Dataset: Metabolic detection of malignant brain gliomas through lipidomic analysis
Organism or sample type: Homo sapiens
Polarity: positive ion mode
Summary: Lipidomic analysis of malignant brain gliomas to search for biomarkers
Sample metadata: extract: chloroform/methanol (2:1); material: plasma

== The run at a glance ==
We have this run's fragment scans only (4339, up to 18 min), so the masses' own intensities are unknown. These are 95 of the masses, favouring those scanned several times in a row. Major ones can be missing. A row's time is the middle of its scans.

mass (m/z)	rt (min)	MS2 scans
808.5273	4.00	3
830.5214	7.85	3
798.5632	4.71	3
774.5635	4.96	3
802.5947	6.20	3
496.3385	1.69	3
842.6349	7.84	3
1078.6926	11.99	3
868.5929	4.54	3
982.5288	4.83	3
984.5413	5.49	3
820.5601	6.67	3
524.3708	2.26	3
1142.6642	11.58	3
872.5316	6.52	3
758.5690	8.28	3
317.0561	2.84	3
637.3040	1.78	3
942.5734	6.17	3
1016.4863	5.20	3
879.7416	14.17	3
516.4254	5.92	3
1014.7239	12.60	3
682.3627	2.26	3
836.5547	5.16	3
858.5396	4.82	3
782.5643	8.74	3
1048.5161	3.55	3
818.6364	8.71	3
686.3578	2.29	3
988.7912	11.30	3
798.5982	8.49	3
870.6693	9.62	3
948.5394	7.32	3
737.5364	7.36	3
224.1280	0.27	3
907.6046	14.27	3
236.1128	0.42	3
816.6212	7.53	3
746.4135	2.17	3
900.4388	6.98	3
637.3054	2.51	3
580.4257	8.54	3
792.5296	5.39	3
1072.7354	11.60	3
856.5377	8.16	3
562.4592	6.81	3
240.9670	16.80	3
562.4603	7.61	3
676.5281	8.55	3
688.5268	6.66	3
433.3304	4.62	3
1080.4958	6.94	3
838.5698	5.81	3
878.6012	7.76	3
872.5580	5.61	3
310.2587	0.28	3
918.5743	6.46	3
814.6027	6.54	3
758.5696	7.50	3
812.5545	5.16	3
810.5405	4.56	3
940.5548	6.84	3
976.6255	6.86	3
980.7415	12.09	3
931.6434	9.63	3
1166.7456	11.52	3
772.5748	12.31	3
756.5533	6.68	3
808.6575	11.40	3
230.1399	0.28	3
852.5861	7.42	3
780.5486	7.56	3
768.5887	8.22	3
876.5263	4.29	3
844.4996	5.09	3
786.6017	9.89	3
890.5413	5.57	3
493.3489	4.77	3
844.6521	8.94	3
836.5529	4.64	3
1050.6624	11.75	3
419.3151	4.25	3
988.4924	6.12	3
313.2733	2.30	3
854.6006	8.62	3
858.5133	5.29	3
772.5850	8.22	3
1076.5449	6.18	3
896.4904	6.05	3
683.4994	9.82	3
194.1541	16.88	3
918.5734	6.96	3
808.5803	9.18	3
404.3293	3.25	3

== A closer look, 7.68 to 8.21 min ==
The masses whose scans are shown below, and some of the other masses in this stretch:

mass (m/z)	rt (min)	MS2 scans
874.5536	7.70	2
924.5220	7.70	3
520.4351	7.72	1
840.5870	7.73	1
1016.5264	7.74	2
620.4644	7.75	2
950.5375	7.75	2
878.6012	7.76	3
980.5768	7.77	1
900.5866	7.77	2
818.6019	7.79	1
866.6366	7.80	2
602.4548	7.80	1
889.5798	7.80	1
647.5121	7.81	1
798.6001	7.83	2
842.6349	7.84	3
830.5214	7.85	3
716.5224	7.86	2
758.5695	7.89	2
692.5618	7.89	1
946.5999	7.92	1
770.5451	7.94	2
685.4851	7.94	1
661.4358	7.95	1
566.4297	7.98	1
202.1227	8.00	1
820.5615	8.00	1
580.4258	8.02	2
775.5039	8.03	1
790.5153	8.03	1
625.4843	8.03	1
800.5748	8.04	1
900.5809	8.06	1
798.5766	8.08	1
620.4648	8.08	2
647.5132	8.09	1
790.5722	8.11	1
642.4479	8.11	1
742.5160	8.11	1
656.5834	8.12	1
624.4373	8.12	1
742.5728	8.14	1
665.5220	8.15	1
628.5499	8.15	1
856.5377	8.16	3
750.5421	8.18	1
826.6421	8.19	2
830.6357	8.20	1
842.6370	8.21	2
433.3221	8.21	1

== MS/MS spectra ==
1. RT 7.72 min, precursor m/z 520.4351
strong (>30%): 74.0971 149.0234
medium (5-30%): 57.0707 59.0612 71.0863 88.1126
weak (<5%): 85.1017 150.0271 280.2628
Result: Best ion formula, uncertain: C32H58NO4+. Estimated probability 0.71.
Fragment ions:
- m/z 57.0707 C4H9+
- m/z 71.0863 C5H11+
- m/z 149.0234 C8H5O3+

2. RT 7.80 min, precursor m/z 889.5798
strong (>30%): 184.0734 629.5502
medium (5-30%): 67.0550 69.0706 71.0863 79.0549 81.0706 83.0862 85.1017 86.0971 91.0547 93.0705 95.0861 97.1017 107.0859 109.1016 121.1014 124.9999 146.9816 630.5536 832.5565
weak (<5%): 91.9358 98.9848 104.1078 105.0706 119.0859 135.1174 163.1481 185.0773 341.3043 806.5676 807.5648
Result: Low-mass fragments fit 121.1014 C9H13+, 109.1016 C8H13+, 107.0859 C8H11+, 97.1017 C7H13+, 95.0861 C7H11+, 93.0705 C7H9+, 91.0547 C7H7+, 86.0971 C5H12N+, 85.1017 C6H13+, 83.0862 C6H11+, 81.0706 C6H9+, 79.0549 C6H7+, 71.0863 C5H11+, 69.0706 C5H9+, 67.0550 C5H7+.

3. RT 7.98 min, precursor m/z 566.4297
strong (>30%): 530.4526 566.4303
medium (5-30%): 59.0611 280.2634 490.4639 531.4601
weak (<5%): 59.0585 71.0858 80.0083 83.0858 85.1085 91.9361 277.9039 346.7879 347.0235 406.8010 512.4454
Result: Neutral losses: HCl to 530.4526. Low-mass fragments fit 83.0858 C6H11+, 71.0858 C5H11+, 59.0611 C2H7N2+.

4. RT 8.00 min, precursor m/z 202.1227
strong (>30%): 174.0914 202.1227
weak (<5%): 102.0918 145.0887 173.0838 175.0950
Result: [M+H]+ of C13H15NO; best candidate, uncertain: 6-ethoxy-2,4-dimethylquinoline, CCOc1ccc2nc(C)cc(C)c2c1. Estimated probability 0.66.
Ranked candidates for C13H15NO [M+H]+:
- 6-ethoxy-2,4-dimethylquinoline, CCOc1ccc2nc(C)cc(C)c2c1, p=0.66
- something else, p=0.34
Fragment ions:
- m/z 174.0914 C11H12NO+ loss of C2H4
- m/z 202.1227 C13H16NO+ (precursor)

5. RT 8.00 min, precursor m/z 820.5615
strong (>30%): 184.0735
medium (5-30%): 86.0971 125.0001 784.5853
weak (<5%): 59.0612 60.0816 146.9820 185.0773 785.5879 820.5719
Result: Neutral losses: HCl to 784.5853. Low-mass fragments fit 86.0971 C5H12N+.

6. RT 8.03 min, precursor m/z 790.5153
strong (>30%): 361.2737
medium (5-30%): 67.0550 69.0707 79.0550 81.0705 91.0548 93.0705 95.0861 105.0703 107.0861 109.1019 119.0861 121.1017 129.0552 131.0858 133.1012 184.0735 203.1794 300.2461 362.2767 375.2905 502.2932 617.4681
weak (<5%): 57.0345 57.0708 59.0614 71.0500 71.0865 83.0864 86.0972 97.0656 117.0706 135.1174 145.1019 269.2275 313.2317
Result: Low-mass fragments fit 133.1012 C10H13+, 131.0858 C10H11+, 121.1017 C9H13+, 119.0861 C9H11+, 109.1019 C8H13+, 107.0861 C8H11+, 105.0703 C8H9+, 95.0861 C7H11+, 93.0705 C7H9+, 91.0548 C7H7+, 81.0705 C6H9+, 79.0550 C6H7+, 69.0707 C5H9+, 67.0550 C5H7+.

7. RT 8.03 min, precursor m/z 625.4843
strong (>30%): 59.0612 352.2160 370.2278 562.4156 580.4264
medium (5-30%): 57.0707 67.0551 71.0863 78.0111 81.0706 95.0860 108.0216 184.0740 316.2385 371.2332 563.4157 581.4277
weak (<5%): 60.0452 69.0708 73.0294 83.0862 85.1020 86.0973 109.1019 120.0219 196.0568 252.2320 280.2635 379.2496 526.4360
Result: Neutral losses: C2H7N to 580.4264. Low-mass fragments fit 95.0860 C7H11+, 81.0706 C6H9+, 71.0863 C5H11+, 67.0551 C5H7+, 59.0612 C2H7N2+, 57.0707 C4H9+.

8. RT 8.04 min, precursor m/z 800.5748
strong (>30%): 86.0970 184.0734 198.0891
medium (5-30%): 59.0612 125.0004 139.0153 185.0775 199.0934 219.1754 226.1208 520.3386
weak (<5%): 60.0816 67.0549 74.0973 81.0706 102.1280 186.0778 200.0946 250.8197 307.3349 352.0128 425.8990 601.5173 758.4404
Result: Best ion formula, uncertain: C44H83NO9P+. This scan alone may not settle the call. Estimated probability 0.68.
Fragment ions:
- m/z 86.0970 C5H12N+
- m/z 125.0004 C2H6O4P+
- m/z 139.0153 C3H8O4P+
- m/z 198.0891 C6H17NO4P+
- m/z 219.1754 C15H23O+
- m/z 226.1208 C8H21NO4P+
- m/z 520.3386 C26H51NO7P+

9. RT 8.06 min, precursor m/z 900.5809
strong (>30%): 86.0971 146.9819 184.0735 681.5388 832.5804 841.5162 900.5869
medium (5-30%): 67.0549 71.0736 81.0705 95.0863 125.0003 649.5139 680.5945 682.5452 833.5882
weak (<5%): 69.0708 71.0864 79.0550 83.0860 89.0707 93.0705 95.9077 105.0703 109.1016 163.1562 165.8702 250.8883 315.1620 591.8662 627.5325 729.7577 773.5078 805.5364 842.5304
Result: Low-mass fragments fit 95.0863 C7H11+, 86.0971 C5H12N+, 81.0705 C6H9+, 67.0549 C5H7+.

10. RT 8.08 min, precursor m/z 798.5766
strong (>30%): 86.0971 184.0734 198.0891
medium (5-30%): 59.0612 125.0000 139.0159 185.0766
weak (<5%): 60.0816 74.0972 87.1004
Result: Low-mass fragments fit 86.0971 C5H12N+, 59.0612 C2H7N2+.

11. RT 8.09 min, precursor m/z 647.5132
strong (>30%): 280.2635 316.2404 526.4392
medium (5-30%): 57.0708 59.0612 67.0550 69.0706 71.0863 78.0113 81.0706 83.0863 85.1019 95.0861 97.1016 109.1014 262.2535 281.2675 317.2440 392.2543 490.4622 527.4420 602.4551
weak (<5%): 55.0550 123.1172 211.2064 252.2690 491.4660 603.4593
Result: Neutral losses: C2H7N to 602.4551. Low-mass fragments fit 109.1014 C8H13+, 97.1016 C7H13+, 95.0861 C7H11+, 85.1019 C6H13+, 83.0863 C6H11+, 81.0706 C6H9+, 71.0863 C5H11+, 69.0706 C5H9+, 67.0550 C5H7+, 59.0612 C2H7N2+, 57.0708 C4H9+. Tentative formulas, best first: C35H72N2O6P+, score 0.18.

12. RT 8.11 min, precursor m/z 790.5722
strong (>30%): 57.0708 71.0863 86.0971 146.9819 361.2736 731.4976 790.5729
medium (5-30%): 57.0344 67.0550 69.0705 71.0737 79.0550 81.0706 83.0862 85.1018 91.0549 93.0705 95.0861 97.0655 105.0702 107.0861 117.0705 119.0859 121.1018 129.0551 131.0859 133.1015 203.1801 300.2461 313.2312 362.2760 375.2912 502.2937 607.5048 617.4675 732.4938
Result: A weak lead: PC O-36:4, C44H82NO7P, [M+Na]+. Estimated probability 0.52.
Fragment ions:
- m/z 57.0344 C3H5O+
- m/z 57.0708 C4H9+
- m/z 67.0550 C5H7+
- m/z 69.0705 C5H9+
- m/z 71.0863 C5H11+
- m/z 79.0550 C6H7+
- m/z 81.0706 C6H9+
- m/z 83.0862 C6H11+
- m/z 85.1018 C6H13+
- m/z 86.0971 C5H12N+
- m/z 91.0549 C7H7+
- m/z 93.0705 C7H9+
- m/z 95.0861 C7H11+
- m/z 97.0655 C6H9O+
- m/z 105.0702 C8H9+
- m/z 107.0861 C8H11+
- m/z 117.0705 C9H9+
- m/z 119.0859 C9H11+
- m/z 121.1018 C9H13+
- m/z 129.0551 C6H9O3+
- m/z 131.0859 C10H11+
- m/z 133.1015 C10H13+
- m/z 146.9819 C2H5NaO4P+
- m/z 203.1801 C15H23+
- m/z 375.2912 C24H39O3+
- m/z 731.4976 C41H73NaO7P+ loss of C3H9N
- m/z 732.4938 C40H72NNaO7P+ loss of C4H10
- m/z 790.5729 C44H82NNaO7P+ (precursor)

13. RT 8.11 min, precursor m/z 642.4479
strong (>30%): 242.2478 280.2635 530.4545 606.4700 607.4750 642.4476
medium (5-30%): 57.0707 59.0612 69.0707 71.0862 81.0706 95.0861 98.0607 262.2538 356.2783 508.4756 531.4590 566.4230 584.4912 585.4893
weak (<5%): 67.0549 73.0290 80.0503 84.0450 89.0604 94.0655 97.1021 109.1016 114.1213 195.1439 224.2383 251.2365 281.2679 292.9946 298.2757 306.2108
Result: Low-mass fragments fit 98.0607 C5H8NO+, 95.0861 C7H11+, 81.0706 C6H9+, 71.0862 C5H11+, 69.0707 C5H9+, 59.0612 C2H7N2+, 57.0707 C4H9+.

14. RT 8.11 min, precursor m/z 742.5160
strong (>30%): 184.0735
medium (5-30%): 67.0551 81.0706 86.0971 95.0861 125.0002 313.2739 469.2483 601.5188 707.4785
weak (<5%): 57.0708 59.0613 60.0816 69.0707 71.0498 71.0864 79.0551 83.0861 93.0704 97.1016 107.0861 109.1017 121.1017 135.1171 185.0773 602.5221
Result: Low-mass fragments fit 95.0861 C7H11+, 86.0971 C5H12N+, 81.0706 C6H9+, 67.0551 C5H7+. Tentative formulas, best first: C44H73NO6P+, score 0.25.

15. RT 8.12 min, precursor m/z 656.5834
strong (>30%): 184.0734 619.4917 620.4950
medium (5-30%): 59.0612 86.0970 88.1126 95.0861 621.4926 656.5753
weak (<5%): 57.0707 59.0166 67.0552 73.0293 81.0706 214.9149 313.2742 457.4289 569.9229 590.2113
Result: Low-mass fragments fit 95.0861 C7H11+, 88.1126 C5H14N+, 86.0970 C5H12N+, 59.0612 C2H7N2+.

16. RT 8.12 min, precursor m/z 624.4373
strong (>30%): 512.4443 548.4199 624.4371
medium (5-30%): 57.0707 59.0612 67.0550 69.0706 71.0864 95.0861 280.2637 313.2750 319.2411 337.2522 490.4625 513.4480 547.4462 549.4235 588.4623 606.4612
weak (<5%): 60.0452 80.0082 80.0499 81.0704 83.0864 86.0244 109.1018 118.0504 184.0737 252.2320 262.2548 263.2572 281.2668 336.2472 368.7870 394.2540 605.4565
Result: Best ion formula, uncertain: C34H64ClNNaO5+. Estimated probability 0.50.
Fragment ions:
- m/z 57.0707 C4H9+
- m/z 60.0452 C2H6NO+
- m/z 67.0550 C5H7+
- m/z 69.0706 C5H9+
- m/z 71.0864 C5H11+
- m/z 81.0704 C6H9+
- m/z 95.0861 C7H11+
- m/z 109.1018 C8H13+
- m/z 118.0504 C4H8NO3+
- m/z 313.2750 C19H37O3+
- m/z 336.2472 C21H35ClN+
- m/z 548.4199 C32H60ClNNaO2+ loss of C2H4O3
- m/z 588.4623 C34H63NNaO5+ loss of HCl
- m/z 624.4371 C34H64ClNNaO5+ (precursor)

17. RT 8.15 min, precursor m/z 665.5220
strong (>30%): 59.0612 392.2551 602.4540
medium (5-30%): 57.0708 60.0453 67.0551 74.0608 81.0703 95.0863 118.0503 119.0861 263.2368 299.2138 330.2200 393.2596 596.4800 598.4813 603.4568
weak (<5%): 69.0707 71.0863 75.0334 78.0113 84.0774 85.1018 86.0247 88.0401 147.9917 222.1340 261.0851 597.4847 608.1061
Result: Low-mass fragments fit 119.0861 C9H11+, 118.0503 C4H8NO3+, 95.0863 C7H11+, 81.0703 C6H9+, 74.0608 C3H8NO+, 67.0551 C5H7+, 60.0453 C2H6NO+, 59.0612 C2H7N2+, 57.0708 C4H9+. Tentative formulas, best first: C35H74N2O7P+, score 0.28.

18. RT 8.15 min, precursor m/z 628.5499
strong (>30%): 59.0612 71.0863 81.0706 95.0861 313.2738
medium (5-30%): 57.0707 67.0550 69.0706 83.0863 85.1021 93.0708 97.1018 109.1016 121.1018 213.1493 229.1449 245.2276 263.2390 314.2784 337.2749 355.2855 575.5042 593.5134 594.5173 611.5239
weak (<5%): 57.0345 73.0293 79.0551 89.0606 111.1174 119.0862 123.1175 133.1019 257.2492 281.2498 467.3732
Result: Best ion formula, uncertain: C37H74NO6+.
Fragment ions:
- m/z 57.0345 C3H5O+
- m/z 57.0707 C4H9+
- m/z 67.0550 C5H7+
- m/z 69.0706 C5H9+
- m/z 71.0863 C5H11+
- m/z 73.0293 C3H5O2+
- m/z 81.0706 C6H9+
- m/z 83.0863 C6H11+
- m/z 85.1021 C6H13+
- m/z 93.0708 C7H9+
- m/z 95.0861 C7H11+
- m/z 97.1018 C7H13+
- m/z 109.1016 C8H13+
- m/z 119.0862 C9H11+
- m/z 121.1018 C9H13+
- m/z 123.1175 C9H15+
- m/z 133.1019 C10H13+
- m/z 213.1493 C12H21O3+
- m/z 229.1449 C12H21O4+
- m/z 245.2276 C18H29+
- m/z 263.2390 C18H31O+
- m/z 313.2738 C19H37O3+
- m/z 337.2749 C21H37O3+
- m/z 355.2855 C21H39O4+
- m/z 575.5042 C37H67O4+ loss of 2 H2O + NH3
- m/z 593.5134 C37H69O5+ loss of H2O + NH3
- m/z 611.5239 C37H71O6+ loss of NH3

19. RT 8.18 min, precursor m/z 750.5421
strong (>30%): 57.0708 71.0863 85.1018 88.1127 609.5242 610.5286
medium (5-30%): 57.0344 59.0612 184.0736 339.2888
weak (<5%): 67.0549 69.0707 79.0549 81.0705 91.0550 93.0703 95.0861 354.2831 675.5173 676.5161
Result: Composition C43H77NO7P+; not identified further. Estimated probability 0.96. Class: Glycerophospholipids.
Fragment ions:
- m/z 57.0344 C3H5O+
- m/z 57.0708 C4H9+
- m/z 71.0863 C5H11+
- m/z 85.1018 C6H13+
- m/z 88.1127 C5H14N+
- m/z 339.2888 C21H39O3+

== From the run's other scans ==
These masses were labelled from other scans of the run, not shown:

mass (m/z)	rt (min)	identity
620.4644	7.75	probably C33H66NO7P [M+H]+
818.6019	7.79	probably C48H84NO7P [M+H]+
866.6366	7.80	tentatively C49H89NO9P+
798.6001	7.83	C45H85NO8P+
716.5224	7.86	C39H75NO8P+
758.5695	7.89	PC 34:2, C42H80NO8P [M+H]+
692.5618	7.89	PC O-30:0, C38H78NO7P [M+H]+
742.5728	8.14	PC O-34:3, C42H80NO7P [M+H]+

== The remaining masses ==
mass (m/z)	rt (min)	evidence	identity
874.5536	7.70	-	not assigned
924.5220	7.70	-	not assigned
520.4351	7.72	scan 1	tentatively C32H58NO4+
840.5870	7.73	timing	probably [M+Na]+ of the molecule that gives 818.6019 (C48H84NO7P)
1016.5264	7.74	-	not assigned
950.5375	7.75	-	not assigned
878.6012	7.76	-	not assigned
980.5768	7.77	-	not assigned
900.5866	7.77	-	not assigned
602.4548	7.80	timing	probably [M+H-H2O]+ of the molecule that gives 620.4644 (C33H66NO7P)
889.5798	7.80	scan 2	not assigned
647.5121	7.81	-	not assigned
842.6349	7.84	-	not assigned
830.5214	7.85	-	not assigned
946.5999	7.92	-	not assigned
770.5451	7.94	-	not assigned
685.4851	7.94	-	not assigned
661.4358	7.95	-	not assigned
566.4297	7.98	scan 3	not assigned
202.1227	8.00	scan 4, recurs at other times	tentatively 6-ethoxy-2,4-dimethylquinoline, C13H15NO [M+H]+ (perhaps background, or a peak's tail)
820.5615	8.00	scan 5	not assigned
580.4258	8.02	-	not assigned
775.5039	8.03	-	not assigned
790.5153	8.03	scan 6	not assigned
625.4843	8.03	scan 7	not assigned
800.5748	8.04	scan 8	tentatively C44H83NO9P+
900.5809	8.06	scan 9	not assigned
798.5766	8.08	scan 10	not assigned
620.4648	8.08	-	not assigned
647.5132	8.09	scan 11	not assigned
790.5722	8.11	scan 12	tentatively PC O-36:4, C44H82NO7P [M+Na]+
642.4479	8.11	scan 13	not assigned
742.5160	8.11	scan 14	not assigned
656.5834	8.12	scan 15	not assigned
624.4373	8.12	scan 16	tentatively C34H64ClNNaO5+
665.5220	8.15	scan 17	not assigned
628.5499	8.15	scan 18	tentatively C37H74NO6+
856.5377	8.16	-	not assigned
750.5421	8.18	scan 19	C43H77NO7P+
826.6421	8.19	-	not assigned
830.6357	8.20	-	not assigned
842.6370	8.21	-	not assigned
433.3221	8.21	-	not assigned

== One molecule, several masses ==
- At 7.75 min, 2 masses probably come from one molecule, C33H66NO7P: 620.4644 [M+H]+ and 602.4548 [M+H-H2O]+.
- At 7.79 min, 2 masses probably come from one molecule, C48H84NO7P: 818.6019 [M+H]+ and 840.5870 [M+Na]+.